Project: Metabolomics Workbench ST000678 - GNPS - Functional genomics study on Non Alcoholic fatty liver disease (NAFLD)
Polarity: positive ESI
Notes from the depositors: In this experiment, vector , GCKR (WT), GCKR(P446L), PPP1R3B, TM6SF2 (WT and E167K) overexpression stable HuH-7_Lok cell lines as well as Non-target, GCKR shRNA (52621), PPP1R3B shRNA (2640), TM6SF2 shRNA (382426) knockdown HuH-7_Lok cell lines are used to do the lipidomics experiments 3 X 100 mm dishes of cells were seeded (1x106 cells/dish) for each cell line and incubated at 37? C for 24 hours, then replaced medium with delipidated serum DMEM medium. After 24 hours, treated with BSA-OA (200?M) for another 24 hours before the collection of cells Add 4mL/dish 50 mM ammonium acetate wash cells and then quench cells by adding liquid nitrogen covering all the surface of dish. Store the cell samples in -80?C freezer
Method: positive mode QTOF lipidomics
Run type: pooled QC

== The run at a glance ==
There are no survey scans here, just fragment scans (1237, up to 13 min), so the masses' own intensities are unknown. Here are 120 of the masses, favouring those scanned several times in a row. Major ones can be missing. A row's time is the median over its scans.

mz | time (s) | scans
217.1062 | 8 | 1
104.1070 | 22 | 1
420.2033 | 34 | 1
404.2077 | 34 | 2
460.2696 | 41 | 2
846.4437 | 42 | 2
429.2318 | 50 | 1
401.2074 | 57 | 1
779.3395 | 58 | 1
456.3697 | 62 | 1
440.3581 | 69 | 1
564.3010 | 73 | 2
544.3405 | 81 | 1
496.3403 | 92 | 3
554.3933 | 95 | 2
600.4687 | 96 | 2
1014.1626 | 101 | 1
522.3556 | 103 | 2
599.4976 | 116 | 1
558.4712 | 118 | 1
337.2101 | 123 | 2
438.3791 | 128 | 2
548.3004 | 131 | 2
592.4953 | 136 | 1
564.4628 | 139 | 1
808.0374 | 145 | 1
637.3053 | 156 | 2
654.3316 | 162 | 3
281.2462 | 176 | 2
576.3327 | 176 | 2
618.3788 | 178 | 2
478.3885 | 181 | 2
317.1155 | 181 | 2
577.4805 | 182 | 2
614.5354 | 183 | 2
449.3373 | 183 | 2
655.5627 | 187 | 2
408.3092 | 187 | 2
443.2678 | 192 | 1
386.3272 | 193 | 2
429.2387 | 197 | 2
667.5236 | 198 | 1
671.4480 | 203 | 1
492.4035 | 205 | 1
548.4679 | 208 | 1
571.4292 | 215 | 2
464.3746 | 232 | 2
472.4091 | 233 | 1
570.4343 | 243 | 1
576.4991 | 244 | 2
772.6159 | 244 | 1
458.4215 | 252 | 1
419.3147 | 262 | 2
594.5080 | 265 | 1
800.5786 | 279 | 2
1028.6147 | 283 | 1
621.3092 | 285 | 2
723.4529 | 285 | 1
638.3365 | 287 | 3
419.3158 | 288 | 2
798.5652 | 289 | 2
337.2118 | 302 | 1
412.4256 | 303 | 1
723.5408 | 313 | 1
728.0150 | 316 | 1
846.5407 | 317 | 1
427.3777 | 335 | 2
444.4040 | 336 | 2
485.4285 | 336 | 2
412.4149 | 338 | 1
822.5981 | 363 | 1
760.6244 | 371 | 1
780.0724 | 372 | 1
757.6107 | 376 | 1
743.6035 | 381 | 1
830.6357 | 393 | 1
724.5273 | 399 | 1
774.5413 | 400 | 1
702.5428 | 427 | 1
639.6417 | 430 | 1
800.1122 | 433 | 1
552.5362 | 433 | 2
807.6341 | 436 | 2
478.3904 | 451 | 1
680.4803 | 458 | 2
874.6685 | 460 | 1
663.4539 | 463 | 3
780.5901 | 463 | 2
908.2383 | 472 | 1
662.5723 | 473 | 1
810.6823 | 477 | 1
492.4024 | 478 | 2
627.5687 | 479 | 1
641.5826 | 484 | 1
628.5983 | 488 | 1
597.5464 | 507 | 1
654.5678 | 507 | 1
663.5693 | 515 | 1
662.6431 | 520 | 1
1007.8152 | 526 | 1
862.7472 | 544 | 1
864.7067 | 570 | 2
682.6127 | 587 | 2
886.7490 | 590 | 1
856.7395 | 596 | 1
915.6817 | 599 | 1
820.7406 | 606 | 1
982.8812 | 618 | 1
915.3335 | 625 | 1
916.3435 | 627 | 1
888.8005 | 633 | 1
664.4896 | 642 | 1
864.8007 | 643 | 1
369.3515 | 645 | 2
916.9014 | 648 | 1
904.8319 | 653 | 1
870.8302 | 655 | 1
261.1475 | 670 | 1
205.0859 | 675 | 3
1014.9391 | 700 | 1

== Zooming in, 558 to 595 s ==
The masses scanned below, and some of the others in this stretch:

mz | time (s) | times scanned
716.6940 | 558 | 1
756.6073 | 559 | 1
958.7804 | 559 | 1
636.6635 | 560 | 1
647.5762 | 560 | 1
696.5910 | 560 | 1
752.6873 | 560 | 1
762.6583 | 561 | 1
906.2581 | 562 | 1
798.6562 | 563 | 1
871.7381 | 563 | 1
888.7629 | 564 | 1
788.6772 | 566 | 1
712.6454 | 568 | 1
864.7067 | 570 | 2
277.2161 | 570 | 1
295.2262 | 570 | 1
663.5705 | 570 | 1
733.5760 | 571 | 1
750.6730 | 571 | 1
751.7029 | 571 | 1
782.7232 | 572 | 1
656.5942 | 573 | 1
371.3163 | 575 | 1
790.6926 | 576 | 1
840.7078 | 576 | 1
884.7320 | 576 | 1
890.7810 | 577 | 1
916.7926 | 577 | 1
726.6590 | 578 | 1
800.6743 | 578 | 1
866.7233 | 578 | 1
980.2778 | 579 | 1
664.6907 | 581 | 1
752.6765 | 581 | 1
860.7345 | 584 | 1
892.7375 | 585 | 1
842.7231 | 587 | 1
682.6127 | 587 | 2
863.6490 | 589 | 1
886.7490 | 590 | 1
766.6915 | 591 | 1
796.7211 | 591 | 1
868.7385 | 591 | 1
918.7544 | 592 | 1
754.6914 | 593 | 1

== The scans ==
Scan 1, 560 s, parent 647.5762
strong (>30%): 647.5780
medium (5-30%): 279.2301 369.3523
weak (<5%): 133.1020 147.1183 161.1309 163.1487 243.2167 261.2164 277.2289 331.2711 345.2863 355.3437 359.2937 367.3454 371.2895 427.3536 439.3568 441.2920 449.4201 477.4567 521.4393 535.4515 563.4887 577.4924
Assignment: Likely the lipid CE 18:3 (C45H74O2, [M+H]+). A better scan would help confirm this. Confidence 0.87.
Peaks: 133.1020: C10H13+ | 163.1487: C12H19+ | 279.2301: C18H31O2+ | 359.2937: C24H39O2+ | 369.3523: C27H45+ | 439.3568: C30H47O2+ | 535.4515: C37H59O2+ | 647.5780: C45H75O2+ (precursor)

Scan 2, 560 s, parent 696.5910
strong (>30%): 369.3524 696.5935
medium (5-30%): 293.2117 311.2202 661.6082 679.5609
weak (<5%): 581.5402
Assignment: C45H78NO4+; most likely C45H74O4 as [M+NH4]+. No structure assigned. Confidence 0.99. Likely class: Steroids and steroid derivatives.
Peaks: 293.2117: C18H29O3+ | 311.2202: C18H31O4+ | 369.3524: C27H45+ | 696.5935: C45H78NO4+ (precursor)

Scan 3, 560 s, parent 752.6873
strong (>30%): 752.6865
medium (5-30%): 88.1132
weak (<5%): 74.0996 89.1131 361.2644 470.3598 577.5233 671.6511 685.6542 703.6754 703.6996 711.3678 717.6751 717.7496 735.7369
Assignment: Best ion formula, uncertain: C48H91NNaO3+. This ion alone may not settle the call.

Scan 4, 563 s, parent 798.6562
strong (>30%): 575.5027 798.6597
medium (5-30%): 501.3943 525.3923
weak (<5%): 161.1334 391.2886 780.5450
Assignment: Best ion formula, uncertain: C50H88NO6+.
Peaks: 161.1334: C12H17+ | 391.2886: C27H37NO+• | 501.3943: C32H53O4+ | 525.3923: C34H53O4+ | 575.5027: C37H67O4+ | 798.6597: C50H88NO6+ (precursor)

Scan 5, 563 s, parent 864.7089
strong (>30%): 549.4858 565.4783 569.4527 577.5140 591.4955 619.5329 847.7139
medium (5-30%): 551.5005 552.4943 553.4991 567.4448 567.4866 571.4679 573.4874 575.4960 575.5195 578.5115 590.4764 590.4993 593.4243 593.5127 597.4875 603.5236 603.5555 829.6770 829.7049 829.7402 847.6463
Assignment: Best ion formula, uncertain: C55H94NO6+. A better scan would help confirm this.

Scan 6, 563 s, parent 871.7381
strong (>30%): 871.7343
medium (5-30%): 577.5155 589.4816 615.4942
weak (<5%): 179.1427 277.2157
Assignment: Best ion formula, uncertain: C55H99O7+. Confidence 0.63.
Peaks: 179.1427: C12H19O+ | 277.2157: C18H29O2+ | 577.5155: C37H69O4+ | 589.4816: C37H65O5+ | 871.7343: C55H99O7+ (precursor)

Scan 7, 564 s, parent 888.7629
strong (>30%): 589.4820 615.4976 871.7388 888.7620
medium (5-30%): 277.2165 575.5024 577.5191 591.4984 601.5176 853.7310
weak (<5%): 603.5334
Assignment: C55H102NO7+; most likely C55H98O7 as [M+NH4]+. No structure assigned. Confidence 1.00. Likely class: Glycerolipids.
Peaks: 277.2165: C18H29O2+ | 575.5024: C37H67O4+ | 577.5191: C37H69O4+ | 589.4820: C37H65O5+ | 591.4984: C37H67O5+ | 601.5176: C39H69O4+ | 603.5334: C39H71O4+ | 615.4976: C39H67O5+ | 853.7310: C55H97O6+ | 871.7388: C55H99O7+ | 888.7620: C55H102NO7+ (precursor)

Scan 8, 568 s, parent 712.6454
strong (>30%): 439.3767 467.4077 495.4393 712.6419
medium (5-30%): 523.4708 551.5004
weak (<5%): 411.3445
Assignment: Lipid: TG 40:0 (C43H82O6, [M+NH4]+).
Peaks: 411.3445: C25H47O4+ | 439.3767: C27H51O4+ | 467.4077: C29H55O4+ | 495.4393: C31H59O4+ | 523.4708: C33H63O4+ | 551.5004: C35H67O4+ | 712.6419: C43H86NO6+ (precursor)

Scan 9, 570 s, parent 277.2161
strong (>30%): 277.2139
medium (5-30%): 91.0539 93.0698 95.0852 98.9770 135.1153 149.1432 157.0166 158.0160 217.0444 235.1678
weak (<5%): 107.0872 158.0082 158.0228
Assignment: Low-mass fragments fit 95.0852 C7H11+, 93.0698 C7H9+, 91.0539 C7H7+. Often a marker: 91.0539 (benzyl or tropylium); isomers are possible.

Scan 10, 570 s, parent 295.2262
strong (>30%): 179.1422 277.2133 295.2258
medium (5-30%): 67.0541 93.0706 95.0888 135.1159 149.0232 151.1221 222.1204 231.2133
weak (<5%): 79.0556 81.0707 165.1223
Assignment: Ion formula C18H31O3+; adduct and structure open. A better scan would help confirm this.

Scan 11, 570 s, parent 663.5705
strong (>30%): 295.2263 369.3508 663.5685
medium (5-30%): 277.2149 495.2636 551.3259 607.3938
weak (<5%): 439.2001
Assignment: C45H75O3+; most likely C45H74O3 as [M+H]+. No structure assigned. Confidence 0.98. Likely class: Steroids and steroid derivatives.
Ranked candidates for C45H74O3 [M+H]+: 0.14 CCCCCc1oc(CCCCCCC(=O)OC2CCC3(C)C(=CCC4C3CCC3(C)C(C(C)CCCC(C)C)CCC43)C2)c(C)c1C | 0.86 none of these
Peaks: 277.2149: C18H29O2+ | 295.2263: C18H31O3+ | 369.3508: C27H45+ | 663.5685: C45H75O3+ (precursor)

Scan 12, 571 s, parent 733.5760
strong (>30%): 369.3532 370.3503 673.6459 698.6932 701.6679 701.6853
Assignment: Elutes with scan 8, and the two masses fit one molecule, C43H82O6, as [M+NH4]+ there and [M+K]+ here. So this ion is probably C43H82KO6+.

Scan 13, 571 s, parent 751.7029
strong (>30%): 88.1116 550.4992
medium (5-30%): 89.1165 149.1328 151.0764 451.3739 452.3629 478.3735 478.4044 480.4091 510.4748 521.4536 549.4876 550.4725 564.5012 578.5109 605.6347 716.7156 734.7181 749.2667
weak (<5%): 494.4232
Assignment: Low-mass fragments fit 149.1328 C11H17+, 88.1116 C5H14N+.

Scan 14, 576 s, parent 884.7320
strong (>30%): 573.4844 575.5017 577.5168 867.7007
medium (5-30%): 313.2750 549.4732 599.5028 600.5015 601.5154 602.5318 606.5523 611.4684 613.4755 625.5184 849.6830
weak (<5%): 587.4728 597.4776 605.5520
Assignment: Best ion formula, uncertain: C55H98NO7+.
Peaks: 313.2750: C19H37O3+ | 549.4732: C31H65O7+ | 573.4844: C37H65O4+ | 575.5017: C37H67O4+ | 577.5168: C37H69O4+ | 599.5028: C39H67O4+ | 600.5015: C38H66NO4+ | 601.5154: C39H69O4+ | 602.5318: C35H72NO6+ | 605.5520: C39H73O4+ | 611.4684: C39H63O5+ | 625.5184: C41H69O4+

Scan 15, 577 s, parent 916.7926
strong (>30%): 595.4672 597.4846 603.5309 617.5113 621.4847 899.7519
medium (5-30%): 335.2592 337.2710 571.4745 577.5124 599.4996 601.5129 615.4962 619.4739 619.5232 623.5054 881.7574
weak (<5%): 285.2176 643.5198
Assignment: C57H106NO7+; most likely C57H102O7 as [M+NH4]+. No structure assigned.

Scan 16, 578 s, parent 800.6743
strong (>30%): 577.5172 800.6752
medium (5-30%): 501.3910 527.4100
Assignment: Best ion formula, uncertain: C50H90NO6+.
Peaks: 501.3910: C32H53O4+ | 527.4100: C34H55O4+ | 577.5172: C37H69O4+ | 800.6752: C50H90NO6+ (precursor)

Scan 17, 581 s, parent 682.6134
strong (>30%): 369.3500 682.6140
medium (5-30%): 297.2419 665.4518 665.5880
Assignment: [M+NH4]+ of CE 18:2;O, C45H76O3. Confidence 0.98.
Peaks: 297.2419: C18H33O3+ | 369.3500: C27H45+ | 665.5880: C45H77O3+ | 682.6140: C45H80NO3+ (precursor)

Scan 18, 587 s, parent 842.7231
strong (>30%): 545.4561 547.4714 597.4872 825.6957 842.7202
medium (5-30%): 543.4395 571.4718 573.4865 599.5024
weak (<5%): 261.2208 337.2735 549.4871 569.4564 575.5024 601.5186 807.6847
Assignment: Level 3: TG 50:5 | C53H92O6 | [M+NH4]+.
Peaks: 261.2208: C18H29O+ | 337.2735: C21H37O3+ | 543.4395: C35H59O4+ | 545.4561: C35H61O4+ | 547.4714: C35H63O4+ | 549.4871: C35H65O4+ | 569.4564: C37H61O4+ | 571.4718: C37H63O4+ | 573.4865: C37H65O4+ | 575.5024: C37H67O4+ | 597.4872: C39H65O4+ | 599.5024: C39H67O4+ | 601.5186: C39H69O4+ | 807.6847: C53H91O5+ | 825.6957: C53H93O6+ | 842.7202: C53H96NO6+ (precursor)

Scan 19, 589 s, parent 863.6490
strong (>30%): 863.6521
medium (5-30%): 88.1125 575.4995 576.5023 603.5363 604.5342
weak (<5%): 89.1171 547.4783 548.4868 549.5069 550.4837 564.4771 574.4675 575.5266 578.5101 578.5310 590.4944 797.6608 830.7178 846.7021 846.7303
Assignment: Elutes with scan 18, and together they fit one molecule, C53H92O6, as [M+NH4]+ there and [M+K]+ here. The ion is then C53H92KO6+.
Peaks: 575.5266: C34H71O6+ | 576.5023: C39H69K+• | 603.5363: C39H71O4+ | 604.5342: C41H73K+• | 863.6521: C53H92KO6+ (precursor)

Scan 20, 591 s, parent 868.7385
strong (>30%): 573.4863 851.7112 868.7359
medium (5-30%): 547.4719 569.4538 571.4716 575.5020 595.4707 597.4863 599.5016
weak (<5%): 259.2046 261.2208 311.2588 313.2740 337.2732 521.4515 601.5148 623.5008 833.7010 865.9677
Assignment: triacylglycerol; TG 52:6; C55H94O6; [M+NH4]+. Sum composition; the individual chains are not resolved.
Peaks: 259.2046: C18H27O+ | 261.2208: C18H29O+ | 311.2588: C19H35O3+ | 313.2740: C19H37O3+ | 337.2732: C21H37O3+ | 547.4719: C35H63O4+ | 569.4538: C37H61O4+ | 571.4716: C37H63O4+ | 573.4863: C37H65O4+ | 575.5020: C37H67O4+ | 595.4707: C39H63O4+ | 597.4863: C39H65O4+ | 599.5016: C39H67O4+ | 623.5008: C41H67O4+ | 833.7010: C55H93O5+ | 851.7112: C55H95O6+ | 868.7359: C55H98NO6+ (precursor)

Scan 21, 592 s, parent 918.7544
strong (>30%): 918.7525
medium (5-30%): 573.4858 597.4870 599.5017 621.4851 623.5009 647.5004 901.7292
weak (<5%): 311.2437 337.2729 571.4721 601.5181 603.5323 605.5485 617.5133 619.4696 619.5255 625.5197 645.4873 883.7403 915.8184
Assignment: Lipid: TG 56:9 (C59H96O6, [M+NH4]+).
Peaks: 337.2729: C21H37O3+ | 571.4721: C37H63O4+ | 573.4858: C37H65O4+ | 597.4870: C39H65O4+ | 599.5017: C39H67O4+ | 601.5181: C39H69O4+ | 603.5323: C39H71O4+ | 605.5485: C39H73O4+ | 617.5133: C39H69O5+ | 619.4696: C41H63O4+ | 621.4851: C41H65O4+ | 623.5009: C41H67O4+ | 625.5197: C41H69O4+ | 645.4873: C43H65O4+ | 647.5004: C43H67O4+ | 901.7292: C59H97O6+ | 918.7525: C59H100NO6+ (precursor)

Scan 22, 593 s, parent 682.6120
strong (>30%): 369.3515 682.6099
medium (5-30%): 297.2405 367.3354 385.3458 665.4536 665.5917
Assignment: [M+NH4]+ of CE 18:2;O, C45H76O3. Confidence 0.94.
Peaks: 367.3354: C27H43+ | 369.3515: C27H45+ | 385.3458: C27H45O+ | 682.6099: C45H80NO3+ (precursor)

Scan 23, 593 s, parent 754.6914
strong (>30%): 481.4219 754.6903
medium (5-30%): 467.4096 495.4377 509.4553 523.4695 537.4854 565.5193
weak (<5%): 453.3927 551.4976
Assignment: [M+NH4]+ of TG 43:0, C46H88O6 (rule-based lipid annotation).
Peaks: 453.3927: C28H53O4+ | 467.4096: C29H55O4+ | 495.4377: C31H59O4+ | 509.4553: C32H61O4+ | 523.4695: C33H63O4+ | 537.4854: C34H65O4+ | 565.5193: C36H69O4+ | 754.6903: C46H92NO6+ (precursor)

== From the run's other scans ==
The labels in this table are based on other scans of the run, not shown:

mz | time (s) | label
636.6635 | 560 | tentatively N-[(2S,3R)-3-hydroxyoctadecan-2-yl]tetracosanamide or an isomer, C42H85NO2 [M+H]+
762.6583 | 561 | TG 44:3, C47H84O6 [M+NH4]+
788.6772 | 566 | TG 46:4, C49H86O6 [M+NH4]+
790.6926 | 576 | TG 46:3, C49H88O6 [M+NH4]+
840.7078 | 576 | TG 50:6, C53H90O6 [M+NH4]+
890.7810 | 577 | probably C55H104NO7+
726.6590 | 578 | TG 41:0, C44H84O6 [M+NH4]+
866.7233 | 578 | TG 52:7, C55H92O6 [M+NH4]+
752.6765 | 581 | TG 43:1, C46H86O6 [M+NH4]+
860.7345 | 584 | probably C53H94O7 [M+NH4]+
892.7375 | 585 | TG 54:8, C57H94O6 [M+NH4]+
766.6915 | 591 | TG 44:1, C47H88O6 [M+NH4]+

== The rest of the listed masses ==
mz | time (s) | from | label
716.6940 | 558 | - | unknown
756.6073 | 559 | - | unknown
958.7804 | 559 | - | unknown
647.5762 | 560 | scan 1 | likely CE 18:3, C45H74O2 [M+H]+
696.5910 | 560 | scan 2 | probably C45H74O4 [M+NH4]+
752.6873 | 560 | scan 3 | tentatively C48H91NNaO3+
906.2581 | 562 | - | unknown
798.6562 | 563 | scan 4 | tentatively C50H88NO6+
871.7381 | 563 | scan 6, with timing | probably [M+H]+ of the molecule that gives 888.7629 (C55H98O7)
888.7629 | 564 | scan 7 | probably C55H98O7 [M+NH4]+
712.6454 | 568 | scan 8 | TG 40:0, C43H82O6 [M+NH4]+
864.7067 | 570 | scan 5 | tentatively C55H94NO6+
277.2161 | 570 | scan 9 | unknown
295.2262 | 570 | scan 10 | probably C18H31O3+
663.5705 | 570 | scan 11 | probably C45H74O3 [M+H]+
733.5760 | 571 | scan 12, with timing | probably [M+K]+ of the molecule that gives 712.6454 (TG 40:0)
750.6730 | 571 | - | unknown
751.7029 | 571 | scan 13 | unknown
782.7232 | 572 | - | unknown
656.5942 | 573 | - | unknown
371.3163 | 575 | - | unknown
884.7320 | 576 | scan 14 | tentatively C55H98NO7+
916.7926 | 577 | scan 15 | probably C57H102O7 [M+NH4]+
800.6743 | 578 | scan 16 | tentatively C50H90NO6+
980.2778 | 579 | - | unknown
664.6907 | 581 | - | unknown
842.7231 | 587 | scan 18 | TG 50:5, C53H92O6 [M+NH4]+
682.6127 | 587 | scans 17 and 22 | CE 18:2;O, C45H76O3 [M+NH4]+
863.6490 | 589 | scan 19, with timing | probably [M+K]+ of the molecule that gives 842.7231 (TG 50:5)
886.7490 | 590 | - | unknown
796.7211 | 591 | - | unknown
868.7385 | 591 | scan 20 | TG 52:6, C55H94O6 [M+NH4]+
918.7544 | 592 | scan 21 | TG 56:9, C59H96O6 [M+NH4]+
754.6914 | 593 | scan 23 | TG 43:0, C46H88O6 [M+NH4]+

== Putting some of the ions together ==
- At 564 s, 2 masses probably come from one molecule, C55H98O7: 888.7629 [M+NH4]+ and 871.7381 [M+H]+.
- At 568 s, 2 masses probably come from one molecule, TG 40:0 (C43H82O6): 712.6454 [M+NH4]+ and 733.5760 [M+K]+.
- At 587 s, 2 masses probably come from one molecule, TG 50:5 (C53H92O6): 842.7231 [M+NH4]+ and 863.6490 [M+K]+.